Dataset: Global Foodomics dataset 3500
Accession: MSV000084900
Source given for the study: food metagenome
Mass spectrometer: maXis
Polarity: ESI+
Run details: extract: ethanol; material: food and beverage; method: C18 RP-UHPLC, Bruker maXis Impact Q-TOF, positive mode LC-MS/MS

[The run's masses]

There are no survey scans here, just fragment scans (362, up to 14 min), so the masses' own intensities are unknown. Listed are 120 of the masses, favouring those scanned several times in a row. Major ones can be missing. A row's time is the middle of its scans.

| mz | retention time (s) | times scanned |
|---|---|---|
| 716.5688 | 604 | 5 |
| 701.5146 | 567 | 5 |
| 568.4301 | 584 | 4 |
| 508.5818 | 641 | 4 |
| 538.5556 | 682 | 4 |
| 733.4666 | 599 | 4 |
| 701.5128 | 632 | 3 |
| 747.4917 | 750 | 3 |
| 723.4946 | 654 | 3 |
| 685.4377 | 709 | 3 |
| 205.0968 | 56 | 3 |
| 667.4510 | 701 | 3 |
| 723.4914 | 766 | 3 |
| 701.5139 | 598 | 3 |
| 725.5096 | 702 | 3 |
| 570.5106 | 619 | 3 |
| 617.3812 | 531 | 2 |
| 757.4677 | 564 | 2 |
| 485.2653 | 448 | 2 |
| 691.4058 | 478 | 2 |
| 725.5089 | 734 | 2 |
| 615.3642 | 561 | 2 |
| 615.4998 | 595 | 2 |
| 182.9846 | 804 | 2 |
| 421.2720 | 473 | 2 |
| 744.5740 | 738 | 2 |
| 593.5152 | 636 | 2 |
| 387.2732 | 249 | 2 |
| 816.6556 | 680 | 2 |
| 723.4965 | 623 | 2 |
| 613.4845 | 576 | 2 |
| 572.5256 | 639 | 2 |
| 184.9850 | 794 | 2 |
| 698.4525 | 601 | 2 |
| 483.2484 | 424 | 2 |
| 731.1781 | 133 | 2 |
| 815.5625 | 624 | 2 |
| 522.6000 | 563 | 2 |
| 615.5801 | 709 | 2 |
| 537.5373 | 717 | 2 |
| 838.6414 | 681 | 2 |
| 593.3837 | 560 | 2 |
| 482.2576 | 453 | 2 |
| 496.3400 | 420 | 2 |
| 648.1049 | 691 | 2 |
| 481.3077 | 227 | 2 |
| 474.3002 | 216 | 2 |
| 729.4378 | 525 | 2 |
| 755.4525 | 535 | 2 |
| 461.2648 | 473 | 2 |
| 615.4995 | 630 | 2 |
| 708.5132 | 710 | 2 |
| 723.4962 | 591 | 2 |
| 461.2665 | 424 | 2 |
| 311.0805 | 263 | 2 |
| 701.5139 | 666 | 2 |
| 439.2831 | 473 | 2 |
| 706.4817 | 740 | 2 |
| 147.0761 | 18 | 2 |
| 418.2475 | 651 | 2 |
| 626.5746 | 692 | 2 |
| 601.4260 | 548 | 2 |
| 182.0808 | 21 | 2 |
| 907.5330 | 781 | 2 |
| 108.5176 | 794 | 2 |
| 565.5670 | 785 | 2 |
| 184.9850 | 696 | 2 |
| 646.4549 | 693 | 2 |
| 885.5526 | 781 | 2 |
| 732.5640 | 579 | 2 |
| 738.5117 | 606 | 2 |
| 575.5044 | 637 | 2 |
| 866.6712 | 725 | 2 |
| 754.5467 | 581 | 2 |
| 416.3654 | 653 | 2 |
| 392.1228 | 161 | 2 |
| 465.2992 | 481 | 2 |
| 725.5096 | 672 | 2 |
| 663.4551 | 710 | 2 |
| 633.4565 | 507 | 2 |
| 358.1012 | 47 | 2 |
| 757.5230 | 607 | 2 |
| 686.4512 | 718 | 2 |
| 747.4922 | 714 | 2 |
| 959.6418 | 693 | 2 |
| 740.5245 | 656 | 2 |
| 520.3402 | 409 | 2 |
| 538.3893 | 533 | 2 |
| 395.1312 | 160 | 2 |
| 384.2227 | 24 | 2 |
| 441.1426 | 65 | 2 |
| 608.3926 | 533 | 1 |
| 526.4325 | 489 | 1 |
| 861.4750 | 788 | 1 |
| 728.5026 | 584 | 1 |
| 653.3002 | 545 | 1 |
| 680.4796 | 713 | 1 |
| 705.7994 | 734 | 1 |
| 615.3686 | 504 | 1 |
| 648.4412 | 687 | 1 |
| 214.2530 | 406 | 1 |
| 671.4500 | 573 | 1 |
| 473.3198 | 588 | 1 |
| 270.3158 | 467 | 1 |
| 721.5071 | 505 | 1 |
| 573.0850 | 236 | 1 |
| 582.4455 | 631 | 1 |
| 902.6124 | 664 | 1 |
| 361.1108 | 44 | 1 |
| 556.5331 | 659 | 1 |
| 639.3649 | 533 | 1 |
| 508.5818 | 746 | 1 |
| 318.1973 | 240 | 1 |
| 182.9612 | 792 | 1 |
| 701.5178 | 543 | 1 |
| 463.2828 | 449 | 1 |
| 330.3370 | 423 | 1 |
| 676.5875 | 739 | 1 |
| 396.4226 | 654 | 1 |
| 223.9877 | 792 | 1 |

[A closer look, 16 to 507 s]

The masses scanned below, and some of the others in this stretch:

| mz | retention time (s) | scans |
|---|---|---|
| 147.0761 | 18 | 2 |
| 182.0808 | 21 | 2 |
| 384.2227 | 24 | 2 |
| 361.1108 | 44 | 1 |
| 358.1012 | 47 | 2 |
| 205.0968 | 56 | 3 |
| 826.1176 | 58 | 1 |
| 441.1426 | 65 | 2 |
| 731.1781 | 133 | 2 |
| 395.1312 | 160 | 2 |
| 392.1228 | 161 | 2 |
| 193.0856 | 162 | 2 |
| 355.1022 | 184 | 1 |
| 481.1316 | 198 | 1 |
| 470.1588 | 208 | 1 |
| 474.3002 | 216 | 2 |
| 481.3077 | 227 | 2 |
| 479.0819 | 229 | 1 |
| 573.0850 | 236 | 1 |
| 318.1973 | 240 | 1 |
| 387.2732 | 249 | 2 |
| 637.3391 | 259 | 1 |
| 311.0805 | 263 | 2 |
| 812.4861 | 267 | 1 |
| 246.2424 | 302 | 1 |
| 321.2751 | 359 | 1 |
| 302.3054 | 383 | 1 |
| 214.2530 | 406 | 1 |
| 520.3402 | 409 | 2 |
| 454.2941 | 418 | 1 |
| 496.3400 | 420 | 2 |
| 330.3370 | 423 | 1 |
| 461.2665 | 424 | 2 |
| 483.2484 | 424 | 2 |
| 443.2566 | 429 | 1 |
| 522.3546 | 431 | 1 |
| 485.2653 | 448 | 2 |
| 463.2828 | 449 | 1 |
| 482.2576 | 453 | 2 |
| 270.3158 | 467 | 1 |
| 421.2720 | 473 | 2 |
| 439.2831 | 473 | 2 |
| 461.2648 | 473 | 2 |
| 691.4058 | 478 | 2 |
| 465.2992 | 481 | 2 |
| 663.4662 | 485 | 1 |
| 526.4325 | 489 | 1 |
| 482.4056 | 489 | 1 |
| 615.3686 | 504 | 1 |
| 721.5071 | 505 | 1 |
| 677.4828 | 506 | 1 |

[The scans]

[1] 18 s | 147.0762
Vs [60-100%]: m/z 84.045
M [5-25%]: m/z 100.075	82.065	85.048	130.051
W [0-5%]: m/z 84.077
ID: Likely Glutamine, NC(=O)CCC(N)C(=O)O (C5H10N2O3, [M+H]+).
Assigned peaks:
  84.045 C4H6NO+
  130.051 C5H8NO3+
Chance of each structure for C5H10N2O3 [M+H]+:
  Glutamine, NC(=O)CCC(N)C(=O)O: 0.88
  other: 0.12

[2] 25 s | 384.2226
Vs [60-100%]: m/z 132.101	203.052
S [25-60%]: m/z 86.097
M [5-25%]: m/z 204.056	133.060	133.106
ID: Fragments with one fitting formula: 86.097 C5H12N+. Candidate ion formulas, none certain: C20H34NO4S+ 0.09.

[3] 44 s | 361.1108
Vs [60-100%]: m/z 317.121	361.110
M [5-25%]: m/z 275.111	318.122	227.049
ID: Ion C13H22NaO10+, likely [M+Na]+ of C13H22O10; structure open.
Assigned peaks:
  275.111 C10H20NaO7+
  317.121 C12H22NaO8+
  361.110 C13H22NaO10+ (precursor)

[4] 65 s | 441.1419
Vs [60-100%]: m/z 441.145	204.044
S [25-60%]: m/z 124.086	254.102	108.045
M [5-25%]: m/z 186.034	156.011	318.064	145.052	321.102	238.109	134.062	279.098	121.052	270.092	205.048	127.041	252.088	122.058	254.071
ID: Likely Cc1cc(C)nc(NS(=O)(=O)c2ccc(NC3OC(CO)C(O)C(O)C3O)cc2)n1 (C18H24N4O7S, [M+H]+).
Assigned peaks:
  108.045 C6H6NO+
  124.086 C6H10N3+ (piece *Nc1nc(C)cc(C)n1)
  145.052 C9H7NO+•
  156.011 C6H6NO2S+
  254.071 C8H16NO6S+
  279.098 C13H15N2O5+
  318.064 C12H16NO7S+ (piece *S(=O)(=O)c1ccc(NC2OC(CO)C(O)C(O)C2O)cc1)
  441.145 C18H25N4O7S+ (precursor)
Chance of each structure for C18H24N4O7S [M+H]+:
  Cc1cc(C)nc(NS(=O)(=O)c2ccc(NC3OC(CO)C(O)C(O)C3O)cc2)n1: 0.75
  other: 0.25

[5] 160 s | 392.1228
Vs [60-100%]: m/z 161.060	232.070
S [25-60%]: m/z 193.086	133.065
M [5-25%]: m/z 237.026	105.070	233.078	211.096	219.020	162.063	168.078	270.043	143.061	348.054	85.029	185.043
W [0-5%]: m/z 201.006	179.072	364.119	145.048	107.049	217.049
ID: Fragments with one fitting formula: 105.070 C8H9+, 85.029 C4H5O2+. Candidate ion formulas, none certain: C21H18N3O5+ 0.09.

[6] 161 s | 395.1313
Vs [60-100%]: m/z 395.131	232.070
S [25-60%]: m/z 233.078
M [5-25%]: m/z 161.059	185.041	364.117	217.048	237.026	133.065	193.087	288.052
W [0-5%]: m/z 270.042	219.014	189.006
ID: Tentative: Syringin (C17H24O9, [M+Na]+), COc1cc(C=CCO)cc(OC)c1OC1OC(CO)C(O)C(O)C1O, or a close isomer.
Assigned peaks:
  185.041 C6H10NaO5+
  217.048 C10H10NaO4+
  232.070 C11H13NaO4+•
  233.078 C11H14NaO4+
  395.131 C17H24NaO9+ (precursor)

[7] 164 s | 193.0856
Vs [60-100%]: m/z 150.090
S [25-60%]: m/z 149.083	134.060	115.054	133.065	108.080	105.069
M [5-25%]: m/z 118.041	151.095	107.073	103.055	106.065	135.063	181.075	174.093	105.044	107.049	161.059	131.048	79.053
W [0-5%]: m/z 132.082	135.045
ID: Composition C11H13O3+; not identified further.

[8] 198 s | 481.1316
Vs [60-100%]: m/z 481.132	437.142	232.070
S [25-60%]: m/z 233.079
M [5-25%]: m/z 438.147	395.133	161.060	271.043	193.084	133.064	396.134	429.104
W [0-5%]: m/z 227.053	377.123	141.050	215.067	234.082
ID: Ion C20H26NaO12+, likely [M+Na]+ of C20H26O12; structure open.
Assigned peaks:
  133.064 C9H9O+
  161.060 C10H9O2+
  215.067 C11H12NaO3+
  227.053 C8H12NaO6+
  232.070 C11H13NaO4+•
  233.079 C11H14NaO4+
  429.104 C18H21O12+
  437.142 C19H26NaO10+
  481.132 C20H26NaO12+ (precursor)
Chance of each structure for C20H26O12 [M+Na]+:
  COc1cc(C=CCO)cc(OC)c1OC1OC(COC(=O)CC(=O)O)C(O)C(O)C1O (in silico): 0.20
  other: 0.80

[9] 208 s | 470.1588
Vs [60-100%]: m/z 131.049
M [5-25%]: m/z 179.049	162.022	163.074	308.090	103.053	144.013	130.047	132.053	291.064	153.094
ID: Ion C20H28N3O8S+, likely [M+H]+ of C20H27N3O8S; structure open. Class: Carboxylic acids and derivatives.
Assigned peaks:
  103.053 C8H7+
  131.049 C9H7O+
  162.022 C5H8NO3S+
  163.074 C10H11O2+
Chance of each structure for C20H27N3O8S [M+H]+:
  COc1cc(C=CCSCC(NC(=O)CCC(N)C(=O)O)C(=O)NCC(=O)O)ccc1O: 0.23
  COc1cc(C=CCNC(CCC(=O)NC(CS)C(=O)NCC(=O)O)C(=O)O)ccc1O (in silico): 0.05
  other: 0.72

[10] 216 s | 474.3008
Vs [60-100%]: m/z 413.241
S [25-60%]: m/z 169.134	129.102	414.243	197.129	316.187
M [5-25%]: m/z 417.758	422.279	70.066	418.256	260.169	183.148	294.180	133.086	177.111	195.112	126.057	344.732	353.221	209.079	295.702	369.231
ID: Fragments with one fitting formula: 169.134 C9H17N2O+, 133.086 C6H13O3+, 70.066 C4H8N+.

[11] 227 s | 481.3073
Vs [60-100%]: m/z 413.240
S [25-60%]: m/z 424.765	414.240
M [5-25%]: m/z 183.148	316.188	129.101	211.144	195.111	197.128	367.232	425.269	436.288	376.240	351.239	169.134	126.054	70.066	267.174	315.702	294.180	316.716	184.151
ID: Precursor loses CH3NO to 436.288. Fragments with one fitting formula: 169.134 C9H17N2O+, 70.066 C4H8N+. Candidate ion formulas, none certain: C29H41N2O4+ 0.23.

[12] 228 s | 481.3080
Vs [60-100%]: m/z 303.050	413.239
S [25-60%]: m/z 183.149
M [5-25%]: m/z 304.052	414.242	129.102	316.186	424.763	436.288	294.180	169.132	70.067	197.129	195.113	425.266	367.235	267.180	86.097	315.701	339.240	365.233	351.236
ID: Precursor loses CH3NO to 436.288. Fragments with one fitting formula: 86.097 C5H12N+.

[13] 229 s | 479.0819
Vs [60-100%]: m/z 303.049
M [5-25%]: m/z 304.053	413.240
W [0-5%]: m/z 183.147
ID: Ion C21H19O13+, likely [M+H]+ of C21H18O13; structure open.
Assigned peaks:
  303.049 C15H11O7+
Chance of each structure for C21H18O13 [M+H]+:
  Quercetin-3-O-glucuronide, O=C(O)C1OC(Oc2c(-c3ccc(O)c(O)c3)oc3cc(O)cc(O)c3c2=O)C(O)C(O)C1O: 0.26
  Quercetin 7-glucuronide, O=C(O)C1OC(Oc2cc(O)c3c(=O)c(O)c(-c4ccc(O)c(O)c4)oc3c2)C(O)C(O)C1O: 0.03
  other: 0.71

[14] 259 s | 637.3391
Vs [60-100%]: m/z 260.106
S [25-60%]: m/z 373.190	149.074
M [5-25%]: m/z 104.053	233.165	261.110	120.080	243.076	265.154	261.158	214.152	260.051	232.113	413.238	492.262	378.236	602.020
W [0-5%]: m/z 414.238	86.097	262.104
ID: Ion C30H49N6O7S+, likely [M+H]+ of C30H48N6O7S; structure open. Class: Carboxylic acids and derivatives.
Assigned peaks:
  86.097 C5H12N+
  104.053 C4H10NS+
  120.080 C8H10N+
  149.074 C5H13N2OS+
  233.165 C14H21N2O+
  262.104 C9H16N3O6+
  265.154 C14H21N2O3+
  373.190 C16H29N4O4S+
Chance of each structure for C30H48N6O7S [M+H]+:
  CSCCC(N)C(=O)NC(CCC(N)=O)C(=O)NC(CC(C)C)C(=O)NC(Cc1ccccc1)C(=O)NC(C(=O)O)C(C)C (in silico): 0.09
  CCC(C)C(NC(=O)C(CCC(N)=O)NC(=O)C(N)CCSC)C(=O)NC(Cc1ccccc1)C(=O)NC(C(=O)O)C(C)C (in silico): 0.08
  other: 0.83

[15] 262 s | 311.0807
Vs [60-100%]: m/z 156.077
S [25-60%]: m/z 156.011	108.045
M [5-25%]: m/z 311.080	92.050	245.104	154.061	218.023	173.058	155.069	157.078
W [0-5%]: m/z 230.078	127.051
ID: Likely Sulfadimethoxine, COc1cc(NS(=O)(=O)c2ccc(N)cc2)nc(OC)n1 (C12H14N4O4S, [M+H]+). Class: Benzene and substituted derivatives.
Assigned peaks:
  92.050 C6H6N+ (piece *c1ccc(N)cc1)
  108.045 C6H6NO+
  127.051 C5H7N2O2+
  154.061 C6H8N3O2+ (piece *Nc1cc(OC)nc(OC)n1)
  156.011 C6H6NO2S+ (piece *S(=O)(=O)c1ccc(N)cc1)
  156.077 C6H10N3O2+ (piece *Nc1cc(OC)nc(OC)n1)
  218.023 C6H8N3O4S+ (piece *S(=O)(=O)Nc1cc(OC)nc(OC)n1)
  245.104 C12H13N4O2+
  311.080 C12H15N4O4S+ (precursor)
Chance of each structure for C12H14N4O4S [M+H]+:
  Sulfadimethoxine, COc1cc(NS(=O)(=O)c2ccc(N)cc2)nc(OC)n1: 0.79
  sulphamoprine, COc1cc(OC)nc(NS(=O)(=O)c2ccc(N)cc2)n1: 0.09
  Sulfadoxine, COc1ncnc(NS(=O)(=O)c2ccc(N)cc2)c1OC: 0.05
  other: 0.07

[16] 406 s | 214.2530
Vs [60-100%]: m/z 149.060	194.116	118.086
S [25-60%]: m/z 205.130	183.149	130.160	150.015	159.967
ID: Ion C14H32N+, likely [M+H]+ of C14H31N; structure open. Some main peaks are unassigned, so the spectrum may be mixed.

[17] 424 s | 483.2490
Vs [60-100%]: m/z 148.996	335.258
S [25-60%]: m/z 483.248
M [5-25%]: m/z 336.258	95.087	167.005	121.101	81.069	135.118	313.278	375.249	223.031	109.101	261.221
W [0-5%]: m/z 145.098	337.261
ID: Ion C23H41NaO7P+, likely [M+Na]+ of C23H41O7P; structure open.
Assigned peaks:
  81.069 C6H9+
  109.101 C8H13+
  121.101 C9H13+
  135.118 C10H15+
  261.221 C18H29O+
  375.249 C21H36NaO4+
  483.248 C23H41NaO7P+ (precursor)
Chance of each structure for C23H41O7P [M+Na]+:
  CCC=CCC=CCC=CCCCCCCCC(=O)OCC(O)COP(=O)(O)OCC: 0.43
  CCC=CCC=CCC=CCCCCCCCC(=O)OC(CO)COP(=O)(O)OCC (in silico): 0.03
  other: 0.54

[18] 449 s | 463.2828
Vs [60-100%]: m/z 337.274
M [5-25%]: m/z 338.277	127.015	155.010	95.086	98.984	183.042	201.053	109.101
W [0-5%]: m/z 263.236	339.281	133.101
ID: [M+H]+ of C23H43O7P; a weak lead is CCCCCC=CCC=CCCCCCCCC(=O)OCC(O)COP(=O)(O)OCC or something close to it.
Assigned peaks:
  95.086 C7H11+
  98.984 H4O4P+
  109.101 C8H13+
  127.015 C2H8O4P+
  133.101 C10H13+
  155.010 C3H8O5P+
  183.042 C5H12O5P+
  263.236 C18H31O+
  337.274 C21H37O3+
Chance of each structure for C23H43O7P [M+H]+:
  CCCCCC=CCC=CCCCCCCCC(=O)OCC(O)COP(=O)(O)OCC: 0.41
  CCCCCC=CCC=CCCCCCCCC(=O)OC(CO)COP(=O)(O)OCC (in silico): 0.05
  other: 0.54

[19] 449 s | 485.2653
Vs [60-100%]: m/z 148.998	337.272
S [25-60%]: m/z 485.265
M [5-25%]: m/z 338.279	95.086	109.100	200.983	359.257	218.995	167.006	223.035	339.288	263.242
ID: Elutes with scan 18, and together they fit one molecule, C23H43O7P, as [M+H]+ there and [M+Na]+ here. [M+Na]+ of C23H43O7P; a weak lead is CCCCCC=CCC=CCCCCCCCC(=O)OCC(O)COP(=O)(O)OCC or something close to it. Class: Glycerophospholipids.
Assigned peaks:
  95.086 C7H11+
  109.100 C8H13+
  148.998 C2H7NaO4P+
  223.035 C5H13NaO6P+
  359.257 C21H36NaO3+
  485.265 C23H43NaO7P+ (precursor)
Chance of each structure for C23H43O7P [M+Na]+:
  CCCCCC=CCC=CCCCCCCCC(=O)OCC(O)COP(=O)(O)OCC: 0.35
  CCCCCC=CCC=CCCCCCCCC(=O)OCC(O)COP(=O)(OC)OC (in silico): 0.07
  other: 0.58

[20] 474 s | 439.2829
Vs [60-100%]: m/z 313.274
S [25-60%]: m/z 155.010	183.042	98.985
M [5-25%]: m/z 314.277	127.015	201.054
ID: [M+H]+ of C21H43O7P; a weak lead is CCCCCCCCCCCCCCCC(=O)OCC(O)COP(=O)(O)OCC or something close to it. Class: Glycerophospholipids.
Assigned peaks:
  98.985 H4O4P+
  127.015 C2H8O4P+
  155.010 C3H8O5P+
  183.042 C5H12O5P+
  313.274 C19H37O3+

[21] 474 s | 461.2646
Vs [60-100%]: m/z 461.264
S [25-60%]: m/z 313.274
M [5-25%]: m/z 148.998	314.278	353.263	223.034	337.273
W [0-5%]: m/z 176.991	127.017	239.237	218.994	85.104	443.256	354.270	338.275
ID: Elutes with scan 20, and the two masses fit one molecule, C21H43O7P, as [M+H]+ there and [M+Na]+ here. [M+Na]+ of C21H43O7P; a weak lead is CCCCCCCCCCCCCCCC(=O)OCC(O)COP(=O)(O)OCC or something close to it.
Assigned peaks:
  148.998 C2H7NaO4P+
  176.991 C3H7NaO5P+
  223.034 C5H13NaO6P+
  239.237 C16H31O+
  313.274 C19H37O3+
  337.273 C19H38NaO3+
  443.256 C21H41NaO6P+
  461.264 C21H43NaO7P+ (precursor)

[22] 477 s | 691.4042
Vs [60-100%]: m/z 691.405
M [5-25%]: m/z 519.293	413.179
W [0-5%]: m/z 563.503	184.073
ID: Ion C36H60NaO11+, likely [M+Na]+ of C36H60O11; structure open.
Chance of each structure for C36H60O11 [M+Na]+:
  CCC1(C2OC(C3OC(O)(CO)C(C)CC3C)CC2C)CCC(C2(C)CCC3(CC(=O)C(C)C(C(C)C(OC)C(C)C(=O)O)O3)O2)O1: 0.11
  other: 0.89

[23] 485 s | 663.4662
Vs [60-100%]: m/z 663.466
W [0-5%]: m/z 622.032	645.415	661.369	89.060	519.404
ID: Best ion formula, uncertain: C33H68NaO11+. This ion alone may not settle the call.

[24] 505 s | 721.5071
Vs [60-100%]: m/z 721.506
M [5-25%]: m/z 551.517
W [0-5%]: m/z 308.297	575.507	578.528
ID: Best ion formula, uncertain: C38H74O10P+. A better scan would help confirm this.

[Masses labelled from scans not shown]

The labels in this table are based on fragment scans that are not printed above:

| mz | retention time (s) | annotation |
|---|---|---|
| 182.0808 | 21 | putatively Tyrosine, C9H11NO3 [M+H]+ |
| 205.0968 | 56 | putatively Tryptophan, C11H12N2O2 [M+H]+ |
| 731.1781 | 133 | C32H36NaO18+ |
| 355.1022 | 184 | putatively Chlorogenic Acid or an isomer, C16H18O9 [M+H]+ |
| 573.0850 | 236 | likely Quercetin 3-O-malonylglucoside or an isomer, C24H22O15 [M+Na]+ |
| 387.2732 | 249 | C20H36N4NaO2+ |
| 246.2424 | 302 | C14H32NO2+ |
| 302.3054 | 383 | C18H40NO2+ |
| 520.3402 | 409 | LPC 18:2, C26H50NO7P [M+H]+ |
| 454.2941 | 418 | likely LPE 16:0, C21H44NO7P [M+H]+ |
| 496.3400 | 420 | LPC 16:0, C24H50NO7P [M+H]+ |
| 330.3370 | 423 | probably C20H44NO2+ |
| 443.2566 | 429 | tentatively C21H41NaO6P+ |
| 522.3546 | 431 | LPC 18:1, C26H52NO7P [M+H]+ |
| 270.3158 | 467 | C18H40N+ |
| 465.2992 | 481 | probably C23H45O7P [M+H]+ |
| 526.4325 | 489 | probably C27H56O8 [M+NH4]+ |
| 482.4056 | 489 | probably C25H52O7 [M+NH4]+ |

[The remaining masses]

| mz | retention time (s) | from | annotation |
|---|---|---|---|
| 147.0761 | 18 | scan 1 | likely Glutamine, C5H10N2O3 [M+H]+ |
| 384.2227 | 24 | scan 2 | no label |
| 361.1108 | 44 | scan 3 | probably C13H22O10 [M+Na]+ |
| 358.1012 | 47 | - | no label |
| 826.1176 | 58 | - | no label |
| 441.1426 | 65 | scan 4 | likely Cc1cc(C)nc(NS(=O)(=O)c2ccc(NC3OC(CO)C(O)C(O)C3O)cc2)n1, C18H24N4O7S [M+H]+ |
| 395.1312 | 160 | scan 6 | tentatively Syringin or an isomer, C17H24O9 [M+Na]+ |
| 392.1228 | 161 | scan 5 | no label |
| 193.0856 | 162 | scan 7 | probably C11H13O3+ |
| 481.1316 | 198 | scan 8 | probably C20H26O12 [M+Na]+ |
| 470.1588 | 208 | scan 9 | probably C20H27N3O8S [M+H]+ |
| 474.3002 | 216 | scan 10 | no label |
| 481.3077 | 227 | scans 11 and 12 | no label |
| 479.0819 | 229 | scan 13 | probably C21H18O13 [M+H]+ |
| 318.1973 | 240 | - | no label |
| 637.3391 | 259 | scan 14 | probably C30H48N6O7S [M+H]+ |
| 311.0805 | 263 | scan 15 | likely Sulfadimethoxine, C12H14N4O4S [M+H]+, often an added standard |
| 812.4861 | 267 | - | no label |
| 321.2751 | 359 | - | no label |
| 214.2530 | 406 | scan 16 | probably C14H31N [M+H]+ (the spectrum may be mixed) |
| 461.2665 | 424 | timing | probably [M+H]+ of the molecule that gives 483.2484 (C23H41O7P) |
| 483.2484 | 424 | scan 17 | probably C23H41O7P [M+Na]+ |
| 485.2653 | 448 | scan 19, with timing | probably [M+Na]+ of the molecule that gives 463.2828 (tentatively CCCCCC=CCC=CCCCCCCCC(=O)OCC(O)COP(=O)(O)OCC or an isomer) |
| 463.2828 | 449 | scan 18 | tentatively CCCCCC=CCC=CCCCCCCCC(=O)OCC(O)COP(=O)(O)OCC or an isomer, C23H43O7P [M+H]+ |
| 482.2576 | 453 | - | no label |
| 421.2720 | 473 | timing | probably [M+H-H2O]+ of the molecule that gives 439.2831 (tentatively CCCCCCCCCCCCCCCC(=O)OCC(O)COP(=O)(O)OCC or an isomer) |
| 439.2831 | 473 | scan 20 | tentatively CCCCCCCCCCCCCCCC(=O)OCC(O)COP(=O)(O)OCC or an isomer, C21H43O7P [M+H]+ |
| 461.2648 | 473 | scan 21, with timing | probably [M+Na]+ of the molecule that gives 439.2831 (tentatively CCCCCCCCCCCCCCCC(=O)OCC(O)COP(=O)(O)OCC or an isomer) |
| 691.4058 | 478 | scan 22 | probably C36H60O11 [M+Na]+ |
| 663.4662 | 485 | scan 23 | tentatively C33H68NaO11+ |
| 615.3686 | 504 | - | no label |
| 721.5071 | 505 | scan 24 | tentatively C38H74O10P+ |
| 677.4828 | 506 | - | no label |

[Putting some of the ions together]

- At 424 s, 2 masses probably come from one molecule, C23H41O7P: 483.2484 [M+Na]+ and 461.2665 [M+H]+.
- At 449 s, 2 masses probably come from one molecule, tentatively CCCCCC=CCC=CCCCCCCCC(=O)OCC(O)COP(=O)(O)OCC or an isomer (C23H43O7P): 463.2828 [M+H]+ and 485.2653 [M+Na]+.
- At 473 s, 3 masses probably come from one molecule, tentatively CCCCCCCCCCCCCCCC(=O)OCC(O)COP(=O)(O)OCC or an isomer (C21H43O7P): 439.2831 [M+H]+, 461.2648 [M+Na]+ and 421.2720 [M+H-H2O]+.